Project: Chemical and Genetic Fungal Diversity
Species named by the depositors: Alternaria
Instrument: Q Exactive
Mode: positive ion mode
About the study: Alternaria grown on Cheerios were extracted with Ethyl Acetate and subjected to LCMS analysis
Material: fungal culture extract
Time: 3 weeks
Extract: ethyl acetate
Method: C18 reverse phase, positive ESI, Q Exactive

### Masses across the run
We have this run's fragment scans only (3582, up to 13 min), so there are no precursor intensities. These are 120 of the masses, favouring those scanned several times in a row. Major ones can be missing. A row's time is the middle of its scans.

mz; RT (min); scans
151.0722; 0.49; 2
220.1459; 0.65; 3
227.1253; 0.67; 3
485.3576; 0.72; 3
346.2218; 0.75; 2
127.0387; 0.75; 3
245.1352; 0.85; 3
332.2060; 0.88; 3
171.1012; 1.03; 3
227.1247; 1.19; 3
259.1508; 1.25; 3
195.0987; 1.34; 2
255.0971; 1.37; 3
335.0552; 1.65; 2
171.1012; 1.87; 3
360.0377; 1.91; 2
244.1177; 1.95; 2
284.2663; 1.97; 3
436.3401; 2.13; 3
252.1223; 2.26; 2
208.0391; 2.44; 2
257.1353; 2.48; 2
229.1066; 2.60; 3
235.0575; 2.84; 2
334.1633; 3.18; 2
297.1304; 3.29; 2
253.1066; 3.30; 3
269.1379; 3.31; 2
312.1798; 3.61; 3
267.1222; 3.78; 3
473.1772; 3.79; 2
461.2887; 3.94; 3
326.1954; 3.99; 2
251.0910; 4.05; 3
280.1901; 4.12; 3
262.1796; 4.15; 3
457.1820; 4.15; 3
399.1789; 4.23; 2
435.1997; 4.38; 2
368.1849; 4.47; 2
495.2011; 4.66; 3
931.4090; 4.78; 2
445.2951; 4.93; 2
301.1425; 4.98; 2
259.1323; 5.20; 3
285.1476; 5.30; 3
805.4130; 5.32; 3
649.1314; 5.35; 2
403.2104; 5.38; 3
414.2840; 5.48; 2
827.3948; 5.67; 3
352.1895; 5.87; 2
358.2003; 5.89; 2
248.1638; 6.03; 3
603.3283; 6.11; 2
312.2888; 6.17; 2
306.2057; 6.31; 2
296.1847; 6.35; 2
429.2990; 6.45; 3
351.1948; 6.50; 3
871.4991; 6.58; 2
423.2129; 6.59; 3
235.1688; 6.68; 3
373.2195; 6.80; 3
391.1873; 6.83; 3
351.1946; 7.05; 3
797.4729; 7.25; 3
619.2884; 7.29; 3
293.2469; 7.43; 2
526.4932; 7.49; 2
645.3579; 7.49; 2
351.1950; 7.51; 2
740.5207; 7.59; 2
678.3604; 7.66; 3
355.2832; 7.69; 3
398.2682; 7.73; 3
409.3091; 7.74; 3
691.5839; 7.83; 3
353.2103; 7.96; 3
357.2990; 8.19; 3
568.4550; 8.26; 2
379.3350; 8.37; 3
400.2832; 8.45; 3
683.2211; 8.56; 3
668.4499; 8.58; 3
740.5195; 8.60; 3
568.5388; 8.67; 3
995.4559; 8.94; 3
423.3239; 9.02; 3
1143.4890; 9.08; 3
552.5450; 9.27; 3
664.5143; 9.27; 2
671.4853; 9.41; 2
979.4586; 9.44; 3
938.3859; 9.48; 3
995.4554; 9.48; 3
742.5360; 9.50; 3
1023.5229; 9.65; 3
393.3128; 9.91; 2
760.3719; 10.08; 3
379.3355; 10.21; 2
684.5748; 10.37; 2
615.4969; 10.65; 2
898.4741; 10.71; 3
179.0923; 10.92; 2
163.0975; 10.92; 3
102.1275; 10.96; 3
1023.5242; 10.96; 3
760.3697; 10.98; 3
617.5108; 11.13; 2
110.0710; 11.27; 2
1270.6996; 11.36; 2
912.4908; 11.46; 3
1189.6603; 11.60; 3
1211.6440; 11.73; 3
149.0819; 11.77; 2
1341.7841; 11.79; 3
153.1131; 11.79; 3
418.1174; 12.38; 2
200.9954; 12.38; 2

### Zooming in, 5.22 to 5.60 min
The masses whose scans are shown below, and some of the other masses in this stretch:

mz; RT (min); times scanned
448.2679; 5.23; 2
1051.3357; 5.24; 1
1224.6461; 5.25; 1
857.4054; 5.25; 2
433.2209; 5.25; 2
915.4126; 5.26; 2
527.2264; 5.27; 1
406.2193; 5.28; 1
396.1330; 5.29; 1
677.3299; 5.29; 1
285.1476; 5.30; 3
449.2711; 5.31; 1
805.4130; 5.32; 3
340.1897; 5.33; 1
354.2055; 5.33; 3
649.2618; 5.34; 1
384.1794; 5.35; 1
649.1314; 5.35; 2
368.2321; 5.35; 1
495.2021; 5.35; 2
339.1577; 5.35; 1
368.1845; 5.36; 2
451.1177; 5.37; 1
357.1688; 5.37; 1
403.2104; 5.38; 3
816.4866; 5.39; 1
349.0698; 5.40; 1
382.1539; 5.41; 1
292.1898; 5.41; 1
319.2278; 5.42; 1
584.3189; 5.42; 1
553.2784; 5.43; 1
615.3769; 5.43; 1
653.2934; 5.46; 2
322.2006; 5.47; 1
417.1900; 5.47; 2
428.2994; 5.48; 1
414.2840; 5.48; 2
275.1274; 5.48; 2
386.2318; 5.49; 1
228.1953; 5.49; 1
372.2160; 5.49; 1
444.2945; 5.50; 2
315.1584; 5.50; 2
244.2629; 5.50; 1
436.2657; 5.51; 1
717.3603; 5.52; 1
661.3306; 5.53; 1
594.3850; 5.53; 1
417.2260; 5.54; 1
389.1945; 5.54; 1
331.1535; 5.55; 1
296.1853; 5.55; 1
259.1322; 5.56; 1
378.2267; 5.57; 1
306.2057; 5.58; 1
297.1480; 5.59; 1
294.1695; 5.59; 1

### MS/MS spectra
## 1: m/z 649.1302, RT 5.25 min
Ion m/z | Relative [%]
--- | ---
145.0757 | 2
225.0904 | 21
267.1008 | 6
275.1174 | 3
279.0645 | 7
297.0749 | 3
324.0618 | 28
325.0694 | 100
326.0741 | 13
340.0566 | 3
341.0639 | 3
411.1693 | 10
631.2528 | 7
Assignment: Best ion formula, uncertain: C36H25O12+. Estimated probability 0.65.
Assigned peaks:
- 225.0904 = C15H13O2+
- 267.1008 = C17H15O3+
- 279.0645 = C17H11O4+
- 324.0618 = C18H12O6+•
- 325.0694 = C18H13O6+

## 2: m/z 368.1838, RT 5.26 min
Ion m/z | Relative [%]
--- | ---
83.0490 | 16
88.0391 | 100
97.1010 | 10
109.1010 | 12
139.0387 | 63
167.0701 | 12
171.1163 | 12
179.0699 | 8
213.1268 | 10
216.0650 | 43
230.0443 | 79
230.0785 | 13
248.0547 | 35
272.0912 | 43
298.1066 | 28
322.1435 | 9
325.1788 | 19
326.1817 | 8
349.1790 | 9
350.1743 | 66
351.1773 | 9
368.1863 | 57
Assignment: Best ion formula, uncertain: C22H26NO4+. Estimated probability 0.57.
Assigned peaks:
- 83.0490 = C5H7O+
- 88.0391 = C3H6NO2+
- 97.1010 = C7H13+
- 109.1010 = C8H13+
- 139.0387 = C7H7O3+
- 167.0701 = C9H11O3+
- 171.1163 = C13H15+ (C9H11NO4 lost)
- 179.0699 = C10H11O3+ (C12H15NO lost)
- 213.1268 = C15H17O+ (C7H9NO3 lost)
- 216.0650 = C12H10NO3+ (C10H16O lost)
- 230.0443 = C12H8NO4+ (C10H18 lost)
- 272.0912 = C15H14NO4+ (C7H12 lost)
- 298.1066 = C17H16NO4+ (C5H10 lost)
- 322.1435 = C20H20NO3+ (C2H6O lost)
- 325.1788 = C21H25O3+ (HNCO lost)
- 350.1743 = C22H24NO3+ (H2O lost)
- 368.1863 = C22H26NO4+ precursor

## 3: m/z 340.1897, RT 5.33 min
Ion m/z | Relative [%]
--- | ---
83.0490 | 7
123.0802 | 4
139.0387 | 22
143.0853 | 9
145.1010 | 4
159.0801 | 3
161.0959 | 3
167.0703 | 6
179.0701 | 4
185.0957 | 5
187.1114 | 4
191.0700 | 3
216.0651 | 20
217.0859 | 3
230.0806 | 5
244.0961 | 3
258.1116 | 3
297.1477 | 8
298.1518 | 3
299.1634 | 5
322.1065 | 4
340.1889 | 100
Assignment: Ion formula C21H26NO3+; adduct and structure open. Estimated probability 0.93.
Assigned peaks:
- 83.0490 = C5H7O+
- 123.0802 = C8H11O+
- 139.0387 = C7H7O3+
- 143.0853 = C11H11+ (C10H15NO3 lost)
- 145.1010 = C11H13+ (C10H13NO3 lost)
- 159.0801 = C11H11O+ (C10H15NO2 lost)
- 161.0959 = C11H13O+ (C10H13NO2 lost)
- 167.0703 = C9H11O3+ (C12H15N lost)
- 179.0701 = C10H11O3+ (C11H15N lost)
- 185.0957 = C13H13O+ (C8H13NO2 lost)
- 187.1114 = C13H15O+ (C8H11NO2 lost)
- 191.0700 = C11H11O3+ (C10H15N lost)
- 216.0651 = C12H10NO3+ (C9H16 lost)
- 217.0859 = C13H13O3+ (C8H13N lost)
- 230.0806 = C13H12NO3+ (C8H14 lost)
- 244.0961 = C14H14NO3+ (C7H12 lost)
- 258.1116 = C15H16NO3+ (C6H10 lost)
- 297.1477 = C19H21O3+ (C2H5N lost)
- 299.1634 = C19H23O3+ (C2H3N lost)
- 340.1889 = C21H26NO3+ precursor

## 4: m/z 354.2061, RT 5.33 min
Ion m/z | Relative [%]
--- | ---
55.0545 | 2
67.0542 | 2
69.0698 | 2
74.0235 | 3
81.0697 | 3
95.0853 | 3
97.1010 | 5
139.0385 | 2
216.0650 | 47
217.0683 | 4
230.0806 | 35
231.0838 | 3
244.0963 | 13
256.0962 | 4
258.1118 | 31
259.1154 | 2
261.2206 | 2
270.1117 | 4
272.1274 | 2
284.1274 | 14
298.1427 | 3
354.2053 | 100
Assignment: Ion formula C22H28NO3+; adduct and structure open. Estimated probability 0.98.
Assigned peaks:
- 55.0545 = C4H7+
- 67.0542 = C5H7+
- 69.0698 = C5H9+
- 74.0235 = C2H4NO2+
- 81.0697 = C6H9+
- 95.0853 = C7H11+
- 97.1010 = C7H13+
- 216.0650 = C12H10NO3+ (C10H18 lost)
- 230.0806 = C13H12NO3+ (C9H16 lost)
- 244.0963 = C14H14NO3+ (C8H14 lost)
- 256.0962 = C15H14NO3+ (C7H14 lost)
- 258.1118 = C15H16NO3+ (C7H12 lost)
- 270.1117 = C16H16NO3+ (C6H12 lost)
- 284.1274 = C17H18NO3+ (C5H10 lost)
- 298.1427 = C18H20NO3+ (C4H8 lost)
- 354.2053 = C22H28NO3+ precursor

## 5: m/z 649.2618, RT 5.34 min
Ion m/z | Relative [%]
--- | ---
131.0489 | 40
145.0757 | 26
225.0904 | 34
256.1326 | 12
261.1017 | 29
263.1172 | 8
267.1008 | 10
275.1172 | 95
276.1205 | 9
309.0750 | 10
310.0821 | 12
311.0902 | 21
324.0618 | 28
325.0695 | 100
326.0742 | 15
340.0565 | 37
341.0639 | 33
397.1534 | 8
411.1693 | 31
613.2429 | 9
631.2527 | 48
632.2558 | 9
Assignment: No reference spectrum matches. Candidate ion formulas, none certain: C35H38N4NaO7+, score 0.23. Mass differences fit H2O to 631.2527. Small ions: 145.0757 C9H9N2+.

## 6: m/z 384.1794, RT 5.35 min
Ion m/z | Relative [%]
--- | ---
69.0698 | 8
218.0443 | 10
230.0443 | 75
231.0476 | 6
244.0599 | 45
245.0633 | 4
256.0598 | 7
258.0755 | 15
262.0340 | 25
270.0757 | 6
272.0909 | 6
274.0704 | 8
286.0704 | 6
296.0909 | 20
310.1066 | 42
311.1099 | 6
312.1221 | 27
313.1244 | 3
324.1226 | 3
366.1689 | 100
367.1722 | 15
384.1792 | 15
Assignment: Ion formula C22H26NO5+; adduct and structure open. Estimated probability 0.99.
Assigned peaks:
- 69.0698 = C5H9+
- 218.0443 = C11H8NO4+ (C11H18O lost)
- 230.0443 = C12H8NO4+ (C10H18O lost)
- 244.0599 = C13H10NO4+ (C9H16O lost)
- 256.0598 = C14H10NO4+ (C8H16O lost)
- 258.0755 = C14H12NO4+ (C8H14O lost)
- 270.0757 = C15H12NO4+ (C7H14O lost)
- 272.0909 = C15H14NO4+ (C7H12O lost)
- 274.0704 = C14H12NO5+ (C8H14 lost)
- 286.0704 = C15H12NO5+ (C7H14 lost)
- 296.0909 = C17H14NO4+ (C5H12O lost)
- 310.1066 = C18H16NO4+ (C4H10O lost)
- 312.1221 = C18H18NO4+ (C4H8O lost)
- 366.1689 = C22H24NO4+ (H2O lost)
- 384.1792 = C22H26NO5+ precursor

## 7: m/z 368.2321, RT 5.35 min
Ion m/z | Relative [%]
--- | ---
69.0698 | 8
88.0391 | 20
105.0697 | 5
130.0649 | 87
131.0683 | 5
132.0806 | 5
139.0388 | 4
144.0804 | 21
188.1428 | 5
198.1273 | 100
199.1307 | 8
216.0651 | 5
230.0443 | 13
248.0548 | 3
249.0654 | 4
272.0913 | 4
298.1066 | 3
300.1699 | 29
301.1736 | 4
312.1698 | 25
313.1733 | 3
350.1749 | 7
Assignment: C22H30N3O2+; most likely C22H29N3O2 as [M+H]+. No structure assigned. Estimated probability 0.96.
Ranked candidates for C22H29N3O2 [M+H]+:
- 0.11 CC(C)=CCC12CC3C(=O)NC(CC(C)C)C(=O)N3C1Nc1ccccc12
- 0.07 Brevicompanine B, C=CC(C)(C)C12CC3C(=O)NC(CC(C)C)C(=O)N3C1Nc1ccccc12
- 0.05 CC(C)=CCn1cc(CC2NC(=O)C(CC(C)C)NC2=O)c2ccccc21 (in silico)
- 0.05 CC(C)=CCc1[nH]c2ccccc2c1CC1NC(=O)C(CC(C)C)NC1=O
- 0.72 other
Assigned peaks:
- 69.0698 = C5H9+
- 88.0391 = C3H6NO2+
- 105.0697 = C8H9+
- 130.0649 = C9H8N+
- 132.0806 = C9H10N+
- 144.0804 = C10H10N+
- 188.1428 = C13H18N+ (C9H12N2O2 lost)
- 198.1273 = C14H16N+ (C8H14N2O2 lost)
- 300.1699 = C17H22N3O2+ (C5H8 lost)
- 312.1698 = C18H22N3O2+ (C4H8 lost)

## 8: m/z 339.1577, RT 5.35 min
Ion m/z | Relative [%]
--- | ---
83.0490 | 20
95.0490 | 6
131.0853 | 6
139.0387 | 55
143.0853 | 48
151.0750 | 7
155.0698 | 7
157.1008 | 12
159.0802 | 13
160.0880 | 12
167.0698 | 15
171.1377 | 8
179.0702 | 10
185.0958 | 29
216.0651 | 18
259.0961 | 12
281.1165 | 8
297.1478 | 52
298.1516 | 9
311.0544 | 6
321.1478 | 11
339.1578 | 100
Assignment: Best ion formula, uncertain: C21H23O4+. Estimated probability 0.63.
Assigned peaks:
- 83.0490 = C5H7O+
- 95.0490 = C6H7O+
- 131.0853 = C10H11+
- 139.0387 = C7H7O3+
- 143.0853 = C11H11+ (C10H12O4 lost)
- 151.0750 = C9H11O2+ (C12H12O2 lost)
- 155.0698 = C8H11O3+ (C13H12O lost)
- 157.1008 = C12H13+ (C9H10O4 lost)
- 159.0802 = C11H11O+ (C10H12O3 lost)
- 160.0880 = C11H12O+•
- 167.0698 = C9H11O3+ (C12H12O lost)
- 179.0702 = C10H11O3+ (C11H12O lost)
- 185.0958 = C13H13O+ (C8H10O3 lost)
- 259.0961 = C15H15O4+ (C6H8 lost)
- 281.1165 = C18H17O3+ (C3H6O lost)
- 297.1478 = C19H21O3+ (C2H2O lost)
- 321.1478 = C21H21O3+ (H2O lost)
- 339.1578 = C21H23O4+ precursor

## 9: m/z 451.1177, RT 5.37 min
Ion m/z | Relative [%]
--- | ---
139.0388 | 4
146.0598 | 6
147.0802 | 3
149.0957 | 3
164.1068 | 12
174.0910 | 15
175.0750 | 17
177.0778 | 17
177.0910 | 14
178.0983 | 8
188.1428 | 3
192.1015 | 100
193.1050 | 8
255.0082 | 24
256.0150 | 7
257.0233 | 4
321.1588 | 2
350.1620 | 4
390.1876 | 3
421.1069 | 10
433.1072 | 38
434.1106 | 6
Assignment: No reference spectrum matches. No confident formula. Mass differences fit H2O to 433.1072. Small ions: 164.1068 C10H14NO+.

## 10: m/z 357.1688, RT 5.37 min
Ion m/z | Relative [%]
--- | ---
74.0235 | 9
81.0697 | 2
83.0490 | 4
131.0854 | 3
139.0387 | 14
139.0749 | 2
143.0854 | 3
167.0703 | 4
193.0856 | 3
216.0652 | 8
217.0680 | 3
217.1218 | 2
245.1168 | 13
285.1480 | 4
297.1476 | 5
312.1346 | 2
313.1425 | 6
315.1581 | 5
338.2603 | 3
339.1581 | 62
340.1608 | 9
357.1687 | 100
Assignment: Ion formula C21H25O5+; adduct and structure open. Estimated probability 0.98.
Assigned peaks:
- 83.0490 = C5H7O+
- 131.0854 = C10H11+
- 139.0387 = C7H7O3+
- 143.0854 = C11H11+
- 167.0703 = C9H11O3+ (C12H14O2 lost)
- 193.0856 = C11H13O3+ (C10H12O2 lost)
- 245.1168 = C15H17O3+ (C6H8O2 lost)
- 285.1480 = C18H21O3+ (C3H4O2 lost)
- 297.1476 = C19H21O3+ (C2H4O2 lost)
- 313.1425 = C19H21O4+ (C2H4O lost)
- 315.1581 = C19H23O4+ (C2H2O lost)
- 339.1581 = C21H23O4+ (H2O lost)
- 357.1687 = C21H25O5+ precursor

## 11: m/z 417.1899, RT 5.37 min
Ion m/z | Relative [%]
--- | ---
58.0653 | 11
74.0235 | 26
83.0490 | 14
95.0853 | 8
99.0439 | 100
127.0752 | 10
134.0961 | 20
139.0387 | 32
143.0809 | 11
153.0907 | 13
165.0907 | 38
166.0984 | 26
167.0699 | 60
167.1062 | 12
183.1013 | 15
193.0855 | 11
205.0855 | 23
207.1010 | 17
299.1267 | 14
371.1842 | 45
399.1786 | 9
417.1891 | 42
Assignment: C23H29O7+; most likely C23H28O7 as [M+H]+. No structure assigned. Estimated probability 0.92.
Ranked candidates for C23H28O7 [M+H]+:
- 0.14 COc1cc(=O)oc(C=CC=CC=CC2(C)OC3(C)C(C)OC(C)(C2=O)C3O)c1C
- 0.07 COc1cc(=O)oc(C=CC=CC2OC2C(C)=CC2(C)OC(C)C(C)(O)C2=O)c1C (in silico)
- 0.79 other
Assigned peaks:
- 83.0490 = C5H7O+
- 95.0853 = C7H11+
- 99.0439 = C5H7O2+
- 127.0752 = C7H11O2+
- 139.0387 = C7H7O3+
- 153.0907 = C9H13O2+
- 165.0907 = C10H13O2+
- 166.0984 = C10H14O2+•
- 167.0699 = C9H11O3+
- 167.1062 = C10H15O2+
- 183.1013 = C10H15O3+
- 193.0855 = C11H13O3+
- 205.0855 = C12H13O3+
- 207.1010 = C12H15O3+
- 299.1267 = C18H19O4+ (C5H10O3 lost)
- 371.1842 = C22H27O5+ (CH2O2 lost)
- 399.1786 = C23H27O6+ (H2O lost)
- 417.1891 = C23H29O7+ precursor

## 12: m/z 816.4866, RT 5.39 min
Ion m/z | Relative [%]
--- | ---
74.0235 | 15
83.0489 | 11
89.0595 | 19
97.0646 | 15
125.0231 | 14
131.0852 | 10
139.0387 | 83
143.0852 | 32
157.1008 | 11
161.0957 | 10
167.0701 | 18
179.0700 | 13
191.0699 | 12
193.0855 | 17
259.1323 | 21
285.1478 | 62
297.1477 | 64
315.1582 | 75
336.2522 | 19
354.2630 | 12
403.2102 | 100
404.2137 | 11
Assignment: Best ion formula, uncertain: C45H70NO12+. Estimated probability 0.52.
Assigned peaks:
- 74.0235 = C2H4NO2+
- 83.0489 = C5H7O+
- 97.0646 = C6H9O+
- 125.0231 = C6H5O3+
- 131.0852 = C10H11+
- 139.0387 = C7H7O3+
- 143.0852 = C11H11+
- 157.1008 = C12H13+
- 161.0957 = C11H13O+
- 167.0701 = C9H11O3+
- 179.0700 = C10H11O3+
- 191.0699 = C11H11O3+
- 193.0855 = C11H13O3+
- 259.1323 = C16H19O3+
- 285.1478 = C18H21O3+
- 297.1477 = C19H21O3+
- 315.1582 = C19H23O4+
- 336.2522 = C20H34NO3+
- 354.2630 = C20H36NO4+
- 403.2102 = C23H31O6+

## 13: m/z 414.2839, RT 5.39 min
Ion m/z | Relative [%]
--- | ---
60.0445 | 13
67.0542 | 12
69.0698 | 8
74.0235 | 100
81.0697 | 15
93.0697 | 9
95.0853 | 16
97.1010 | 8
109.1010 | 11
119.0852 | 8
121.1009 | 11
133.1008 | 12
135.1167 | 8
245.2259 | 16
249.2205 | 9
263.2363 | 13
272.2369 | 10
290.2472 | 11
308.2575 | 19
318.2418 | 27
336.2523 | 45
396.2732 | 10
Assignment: C22H40NO6+; most likely C22H39NO6 as [M+H]+. No structure assigned. Estimated probability 0.87.
Assigned peaks:
- 60.0445 = C2H6NO+
- 67.0542 = C5H7+
- 69.0698 = C5H9+
- 74.0235 = C2H4NO2+
- 81.0697 = C6H9+
- 93.0697 = C7H9+
- 95.0853 = C7H11+
- 97.1010 = C7H13+
- 109.1010 = C8H13+
- 119.0852 = C9H11+
- 121.1009 = C9H13+
- 133.1008 = C10H13+
- 135.1167 = C10H15+
- 245.2259 = C18H29+ (C4H11NO6 lost)
- 249.2205 = C17H29O+ (C5H11NO5 lost)
- 263.2363 = C18H31O+ (C4H9NO5 lost)
- 272.2369 = C19H30N+
- 290.2472 = C19H32NO+ (C3H8O5 lost)
- 308.2575 = C19H34NO2+ (C3H6O4 lost)
- 318.2418 = C20H32NO2+
- 336.2523 = C20H34NO3+ (C2H6O3 lost)
- 396.2732 = C22H38NO5+ (H2O lost)

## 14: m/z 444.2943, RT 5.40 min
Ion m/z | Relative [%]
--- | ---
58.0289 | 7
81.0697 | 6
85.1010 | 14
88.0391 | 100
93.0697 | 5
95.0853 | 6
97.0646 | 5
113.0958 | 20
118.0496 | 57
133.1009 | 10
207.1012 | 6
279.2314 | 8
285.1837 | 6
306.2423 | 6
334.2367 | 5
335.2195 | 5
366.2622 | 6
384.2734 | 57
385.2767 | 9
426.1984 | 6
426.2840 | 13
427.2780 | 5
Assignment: C23H42NO7+; most likely C23H41NO7 as [M+H]+. No structure assigned. Estimated probability 0.82.
Assigned peaks:
- 58.0289 = C2H4NO+
- 81.0697 = C6H9+
- 85.1010 = C6H13+
- 88.0391 = C3H6NO2+
- 93.0697 = C7H9+
- 95.0853 = C7H11+
- 97.0646 = C6H9O+
- 113.0958 = C7H13O+
- 118.0496 = C4H8NO3+
- 133.1009 = C10H13+
- 207.1012 = C12H15O3+
- 279.2314 = C18H31O2+ (C5H11NO5 lost)
- 306.2423 = C19H32NO2+ (C4H10O5 lost)
- 334.2367 = C20H32NO3+
- 366.2622 = C21H36NO4+ (C2H6O3 lost)
- 384.2734 = C21H38NO5+ (C2H4O2 lost)
- 426.2840 = C23H40NO6+ (H2O lost)

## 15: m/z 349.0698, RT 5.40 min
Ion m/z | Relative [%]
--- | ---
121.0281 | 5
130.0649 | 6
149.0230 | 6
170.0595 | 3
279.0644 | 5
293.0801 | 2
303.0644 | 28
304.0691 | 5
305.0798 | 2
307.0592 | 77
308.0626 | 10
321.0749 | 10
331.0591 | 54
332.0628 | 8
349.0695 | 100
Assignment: C20H13O6+; most likely C20H12O6 as [M+H]+. No structure assigned. Estimated probability 0.76.
Ranked candidates for C20H12O6 [M+H]+:
- 0.05 Sphaerolone, O=C1C=C2OC3(O)CC(=O)c4c(O)cccc4C3=C2c2cccc(O)c21
- 0.03 8-acetyl-1,6,11-trihydroxytetracene-5,12-dione, CC(=O)c1ccc2c(O)c3c(c(O)c2c1)C(=O)c1cccc(O)c1C3=O
- 0.03 O=C1C2=C3C(=O)c4c(O)cccc4C3(O)CC2C(=O)c2c(O)cccc21
- 0.89 other
Assigned peaks:
- 121.0281 = C7H5O2+
- 149.0230 = C8H5O3+
- 279.0644 = C17H11O4+ (C3H2O2 lost)
- 303.0644 = C19H11O4+ (CH2O2 lost)
- 307.0592 = C18H11O5+ (C2H2O lost)
- 321.0749 = C19H13O5+ (CO lost)
- 331.0591 = C20H11O5+ (H2O lost)
- 349.0695 = C20H13O6+ precursor

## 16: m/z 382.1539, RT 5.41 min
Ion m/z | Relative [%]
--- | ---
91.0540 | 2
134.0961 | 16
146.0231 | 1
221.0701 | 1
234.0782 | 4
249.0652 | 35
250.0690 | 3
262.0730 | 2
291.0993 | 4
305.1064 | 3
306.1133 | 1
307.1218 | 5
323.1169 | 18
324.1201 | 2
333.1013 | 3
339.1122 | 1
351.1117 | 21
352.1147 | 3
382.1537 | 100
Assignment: Formula C24H19N3O2, ion [M+H]+. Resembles Benzomalvin-A (CN1C(=O)c2ccccc2-n2c(nc3ccccc3c2=O)C1Cc1ccccc1) but not peak for peak; possibly an isomer.
Assigned peaks:
- 134.0961 = C9H12N+
- 221.0701 = C14H9N2O+ (C10H11NO lost)
- 234.0782 = C15H10N2O+•
- 249.0652 = C15H9N2O2+ (C9H11N lost)
- 291.0993 = C17H13N3O2+•
- 305.1064 = C22H13N2+ (C2H7NO2 lost)
- 307.1218 = C22H15N2+ (C2H5NO2 lost)
- 323.1169 = C22H15N2O+ (C2H5NO lost)
- 333.1013 = C23H13N2O+
- 351.1117 = C23H15N2O2+ (CH5N lost)
- 382.1537 = C24H20N3O2+ precursor

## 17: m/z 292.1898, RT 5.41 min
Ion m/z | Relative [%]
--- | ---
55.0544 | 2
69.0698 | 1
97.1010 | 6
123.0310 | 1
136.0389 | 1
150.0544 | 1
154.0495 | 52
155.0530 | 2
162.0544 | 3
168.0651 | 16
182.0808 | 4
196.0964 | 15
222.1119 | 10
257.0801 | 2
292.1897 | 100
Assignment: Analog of 2-hydroxy-6,6a,8,10-tetramethyl-6,7,8,9,10,10a-hexahydroisochromeno[4,3-c]pyridin-1-one (CC1CC(C)C2c3c(ccn(O)c3=O)OC(C)C2(C)C1); mass difference +14.0157, +CH2. So [M+H]+ of C17H25NO3. Suggests one more CH2 (methylated form or homolog). The scaffold is a hypothesis.
Assigned peaks:
- 136.0389 = C7H6NO2+ (C10H20O lost)
- 150.0544 = C8H8NO2+ (C9H18O lost)
- 154.0495 = C7H8NO3+ (C10H18 lost)
- 162.0544 = C9H8NO2+ (C8H18O lost)
- 168.0651 = C8H10NO3+ (C9H16 lost)
- 182.0808 = C9H12NO3+ (C8H14 lost)
- 196.0964 = C10H14NO3+ (C7H12 lost)
- 222.1119 = C12H16NO3+ (C5H10 lost)
- 292.1897 = C17H26NO3+ precursor

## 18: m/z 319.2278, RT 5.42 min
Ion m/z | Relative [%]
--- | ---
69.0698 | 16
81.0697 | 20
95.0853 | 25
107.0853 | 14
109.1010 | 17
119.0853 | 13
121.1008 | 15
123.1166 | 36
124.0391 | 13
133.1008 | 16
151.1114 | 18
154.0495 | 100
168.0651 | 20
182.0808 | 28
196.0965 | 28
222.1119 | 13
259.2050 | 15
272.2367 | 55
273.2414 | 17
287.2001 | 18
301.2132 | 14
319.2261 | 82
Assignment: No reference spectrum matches. No confident formula. Small ions: 151.1114 C10H15O+, 133.1008 C10H13+, 123.1166 C9H15+, 121.1008 C9H13+, 119.0853 C9H11+, 109.1010 C8H13+, 107.0853 C8H11+, 95.0853 C7H11+, 81.0697 C6H9+, 69.0698 C5H9+.

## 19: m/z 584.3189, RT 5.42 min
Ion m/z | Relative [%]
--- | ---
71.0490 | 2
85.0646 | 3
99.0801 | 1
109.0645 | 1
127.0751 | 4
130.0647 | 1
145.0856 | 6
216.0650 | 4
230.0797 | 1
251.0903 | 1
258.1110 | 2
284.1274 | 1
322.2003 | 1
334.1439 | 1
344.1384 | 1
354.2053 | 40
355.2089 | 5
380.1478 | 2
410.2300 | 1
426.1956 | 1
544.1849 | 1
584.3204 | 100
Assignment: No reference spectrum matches. No confident formula. Small ions: 145.0856 C7H13O3+, 127.0751 C7H11O2+, 85.0646 C5H9O+, 71.0490 C4H7O+.

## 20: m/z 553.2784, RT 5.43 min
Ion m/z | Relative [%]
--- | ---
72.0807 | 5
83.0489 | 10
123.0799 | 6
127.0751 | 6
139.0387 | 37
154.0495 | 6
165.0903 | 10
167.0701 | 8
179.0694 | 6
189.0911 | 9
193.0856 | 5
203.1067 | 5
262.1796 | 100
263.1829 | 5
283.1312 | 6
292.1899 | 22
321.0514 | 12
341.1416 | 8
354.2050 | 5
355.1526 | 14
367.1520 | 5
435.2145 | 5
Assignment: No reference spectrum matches. No confident formula. Small ions: 154.0495 C7H8NO3+, 139.0387 C7H7O3+, 127.0751 C7H11O2+, 123.0799 C8H11O+, 83.0489 C5H7O+.

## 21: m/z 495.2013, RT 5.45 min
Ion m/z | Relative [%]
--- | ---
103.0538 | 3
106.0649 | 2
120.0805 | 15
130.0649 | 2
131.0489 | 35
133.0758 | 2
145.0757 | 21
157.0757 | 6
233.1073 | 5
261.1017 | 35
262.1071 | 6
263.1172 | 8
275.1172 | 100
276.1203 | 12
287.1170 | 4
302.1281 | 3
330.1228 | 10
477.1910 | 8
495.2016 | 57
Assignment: C29H27N4O4+; most likely C29H26N4O4 as [M+H]+. No structure assigned. Estimated probability 0.88.
Assigned peaks:
- 120.0805 = C8H10N+
- 131.0489 = C9H7O+
- 145.0757 = C9H9N2+
- 157.0757 = C10H9N2+
- 233.1073 = C16H13N2+
- 261.1017 = C17H13N2O+
- 263.1172 = C17H15N2O+
- 275.1172 = C18H15N2O+
- 330.1228 = C20H16N3O2+ (C9H11NO2 lost)
- 477.1910 = C29H25N4O3+ (H2O lost)
- 495.2016 = C29H27N4O4+ precursor

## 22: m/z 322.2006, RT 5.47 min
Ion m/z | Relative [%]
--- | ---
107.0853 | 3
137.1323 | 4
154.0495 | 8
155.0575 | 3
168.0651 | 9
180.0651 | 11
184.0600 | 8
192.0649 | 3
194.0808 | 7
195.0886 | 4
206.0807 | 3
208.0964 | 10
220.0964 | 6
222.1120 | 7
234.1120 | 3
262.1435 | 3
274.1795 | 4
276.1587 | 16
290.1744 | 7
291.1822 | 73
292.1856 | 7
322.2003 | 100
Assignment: C18H28NO4+; most likely C18H27NO4 as [M+H]+. No structure assigned. Estimated probability 0.96.
Assigned peaks:
- 137.1323 = C10H17+ (C8H11NO4 lost)
- 154.0495 = C7H8NO3+ (C11H20O lost)
- 168.0651 = C8H10NO3+ (C10H18O lost)
- 180.0651 = C9H10NO3+ (C9H18O lost)
- 184.0600 = C8H10NO4+ (C10H18 lost)
- 194.0808 = C10H12NO3+ (C8H16O lost)
- 208.0964 = C11H14NO3+ (C7H14O lost)
- 220.0964 = C12H14NO3+ (C6H14O lost)
- 222.1120 = C12H16NO3+ (C6H12O lost)
- 234.1120 = C13H16NO3+ (C5H12O lost)
- 274.1795 = C17H24NO2+ (CH4O2 lost)
- 276.1587 = C16H22NO3+ (C2H6O lost)
- 290.1744 = C17H24NO3+ (CH4O lost)
- 291.1822 = C17H25NO3+•
- 322.2003 = C18H28NO4+ precursor

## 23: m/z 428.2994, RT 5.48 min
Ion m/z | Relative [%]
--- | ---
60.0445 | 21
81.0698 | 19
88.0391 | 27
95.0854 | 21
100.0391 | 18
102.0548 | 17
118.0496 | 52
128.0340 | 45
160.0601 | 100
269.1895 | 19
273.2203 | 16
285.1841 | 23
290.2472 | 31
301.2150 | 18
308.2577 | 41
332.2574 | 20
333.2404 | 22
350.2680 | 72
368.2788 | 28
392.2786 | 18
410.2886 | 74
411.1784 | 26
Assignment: C23H42NO6+; most likely C23H41NO6 as [M+H]+. No structure assigned. Estimated probability 0.84.
Assigned peaks:
- 60.0445 = C2H6NO+
- 81.0698 = C6H9+
- 88.0391 = C3H6NO2+
- 95.0854 = C7H11+
- 100.0391 = C4H6NO2+
- 102.0548 = C4H8NO2+
- 118.0496 = C4H8NO3+
- 128.0340 = C5H6NO3+
- 160.0601 = C6H10NO4+
- 290.2472 = C19H32NO+ (C4H10O5 lost)
- 301.2150 = C20H29O2+
- 308.2577 = C19H34NO2+ (C4H8O4 lost)
- 332.2574 = C21H34NO2+
- 333.2404 = C21H33O3+
- 350.2680 = C21H36NO3+ (C2H6O3 lost)
- 368.2788 = C21H38NO4+ (C2H4O2 lost)
- 392.2786 = C23H38NO4+ (2 H2O lost)
- 410.2886 = C23H40NO5+ (H2O lost)

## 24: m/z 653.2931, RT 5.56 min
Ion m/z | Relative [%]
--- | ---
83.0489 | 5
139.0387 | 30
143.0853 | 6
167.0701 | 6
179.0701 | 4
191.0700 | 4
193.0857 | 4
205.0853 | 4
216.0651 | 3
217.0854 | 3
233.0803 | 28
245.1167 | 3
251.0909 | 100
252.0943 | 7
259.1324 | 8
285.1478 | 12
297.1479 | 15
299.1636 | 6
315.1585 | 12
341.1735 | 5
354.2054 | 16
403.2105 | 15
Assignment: Best ion formula, uncertain: C36H45O11+. Estimated probability 0.50.
Assigned peaks:
- 83.0489 = C5H7O+
- 139.0387 = C7H7O3+
- 143.0853 = C11H11+
- 167.0701 = C9H11O3+
- 191.0700 = C11H11O3+
- 193.0857 = C11H13O3+
- 233.0803 = C13H13O4+
- 251.0909 = C13H15O5+
- 259.1324 = C16H19O3+
- 285.1478 = C18H21O3+
- 297.1479 = C19H21O3+
- 299.1636 = C19H23O3+
- 315.1585 = C19H23O4+
- 341.1735 = C21H25O4+
- 403.2105 = C23H31O6+

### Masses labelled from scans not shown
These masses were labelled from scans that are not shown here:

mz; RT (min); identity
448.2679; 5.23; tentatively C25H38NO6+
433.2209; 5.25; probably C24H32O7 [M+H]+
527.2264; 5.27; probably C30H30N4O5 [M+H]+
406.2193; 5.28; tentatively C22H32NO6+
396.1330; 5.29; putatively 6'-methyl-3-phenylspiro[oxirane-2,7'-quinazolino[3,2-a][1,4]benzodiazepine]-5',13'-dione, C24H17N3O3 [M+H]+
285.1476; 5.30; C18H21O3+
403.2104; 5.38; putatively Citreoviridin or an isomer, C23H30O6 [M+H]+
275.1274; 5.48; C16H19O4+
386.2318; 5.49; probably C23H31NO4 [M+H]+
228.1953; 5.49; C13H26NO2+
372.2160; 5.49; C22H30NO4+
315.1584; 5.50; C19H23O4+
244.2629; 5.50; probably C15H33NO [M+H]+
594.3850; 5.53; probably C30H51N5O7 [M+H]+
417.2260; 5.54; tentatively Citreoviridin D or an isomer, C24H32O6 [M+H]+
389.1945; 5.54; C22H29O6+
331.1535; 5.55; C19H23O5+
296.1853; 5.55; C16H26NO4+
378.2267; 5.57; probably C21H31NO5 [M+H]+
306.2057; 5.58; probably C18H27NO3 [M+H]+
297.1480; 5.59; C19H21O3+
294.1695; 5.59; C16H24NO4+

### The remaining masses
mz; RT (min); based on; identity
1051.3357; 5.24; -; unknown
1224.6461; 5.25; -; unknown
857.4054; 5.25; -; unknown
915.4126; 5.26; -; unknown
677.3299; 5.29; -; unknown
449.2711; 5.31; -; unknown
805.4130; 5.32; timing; probably [2M+H]+ of the molecule that gives 403.2104 (putatively Citreoviridin or an isomer)
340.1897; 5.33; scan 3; C21H26NO3+
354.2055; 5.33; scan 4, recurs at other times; C22H28NO3+ (perhaps background, or a peak's tail)
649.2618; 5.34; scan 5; unknown
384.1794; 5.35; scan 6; C22H26NO5+
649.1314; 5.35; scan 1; tentatively C36H25O12+
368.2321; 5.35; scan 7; probably C22H29N3O2 [M+H]+
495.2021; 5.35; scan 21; probably C29H26N4O4 [M+H]+
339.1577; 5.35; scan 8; tentatively C21H23O4+
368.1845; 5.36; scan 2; tentatively C22H26NO4+
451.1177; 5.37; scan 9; unknown
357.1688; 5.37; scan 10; C21H25O5+
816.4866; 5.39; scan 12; tentatively C45H70NO12+
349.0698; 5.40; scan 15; probably C20H12O6 [M+H]+
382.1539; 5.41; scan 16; tentatively Benzomalvin-A or an isomer, C24H19N3O2 [M+H]+
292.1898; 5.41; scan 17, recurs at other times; probably C17H25NO3 [M+H]+ (perhaps background, or a peak's tail)
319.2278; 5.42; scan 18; unknown
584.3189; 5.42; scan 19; unknown
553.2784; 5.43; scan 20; unknown
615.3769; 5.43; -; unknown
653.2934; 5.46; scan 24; tentatively C36H45O11+
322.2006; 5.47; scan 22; probably C18H27NO4 [M+H]+
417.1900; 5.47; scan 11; probably C23H28O7 [M+H]+
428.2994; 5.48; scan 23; probably C23H41NO6 [M+H]+
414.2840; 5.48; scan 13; probably C22H39NO6 [M+H]+
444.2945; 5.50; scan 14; probably C23H41NO7 [M+H]+
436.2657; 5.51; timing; probably [M+Na]+ of the molecule that gives 414.2840 (C22H39NO6)
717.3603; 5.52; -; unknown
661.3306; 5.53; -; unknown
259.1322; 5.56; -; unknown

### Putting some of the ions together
- At 5.38 min, 2 masses probably come from one molecule, putatively Citreoviridin or an isomer (C23H30O6): 403.2104 [M+H]+ and 805.4130 [2M+H]+.
- At 5.48 min, 2 masses probably come from one molecule, C22H39NO6: 414.2840 [M+H]+ and 436.2657 [M+Na]+.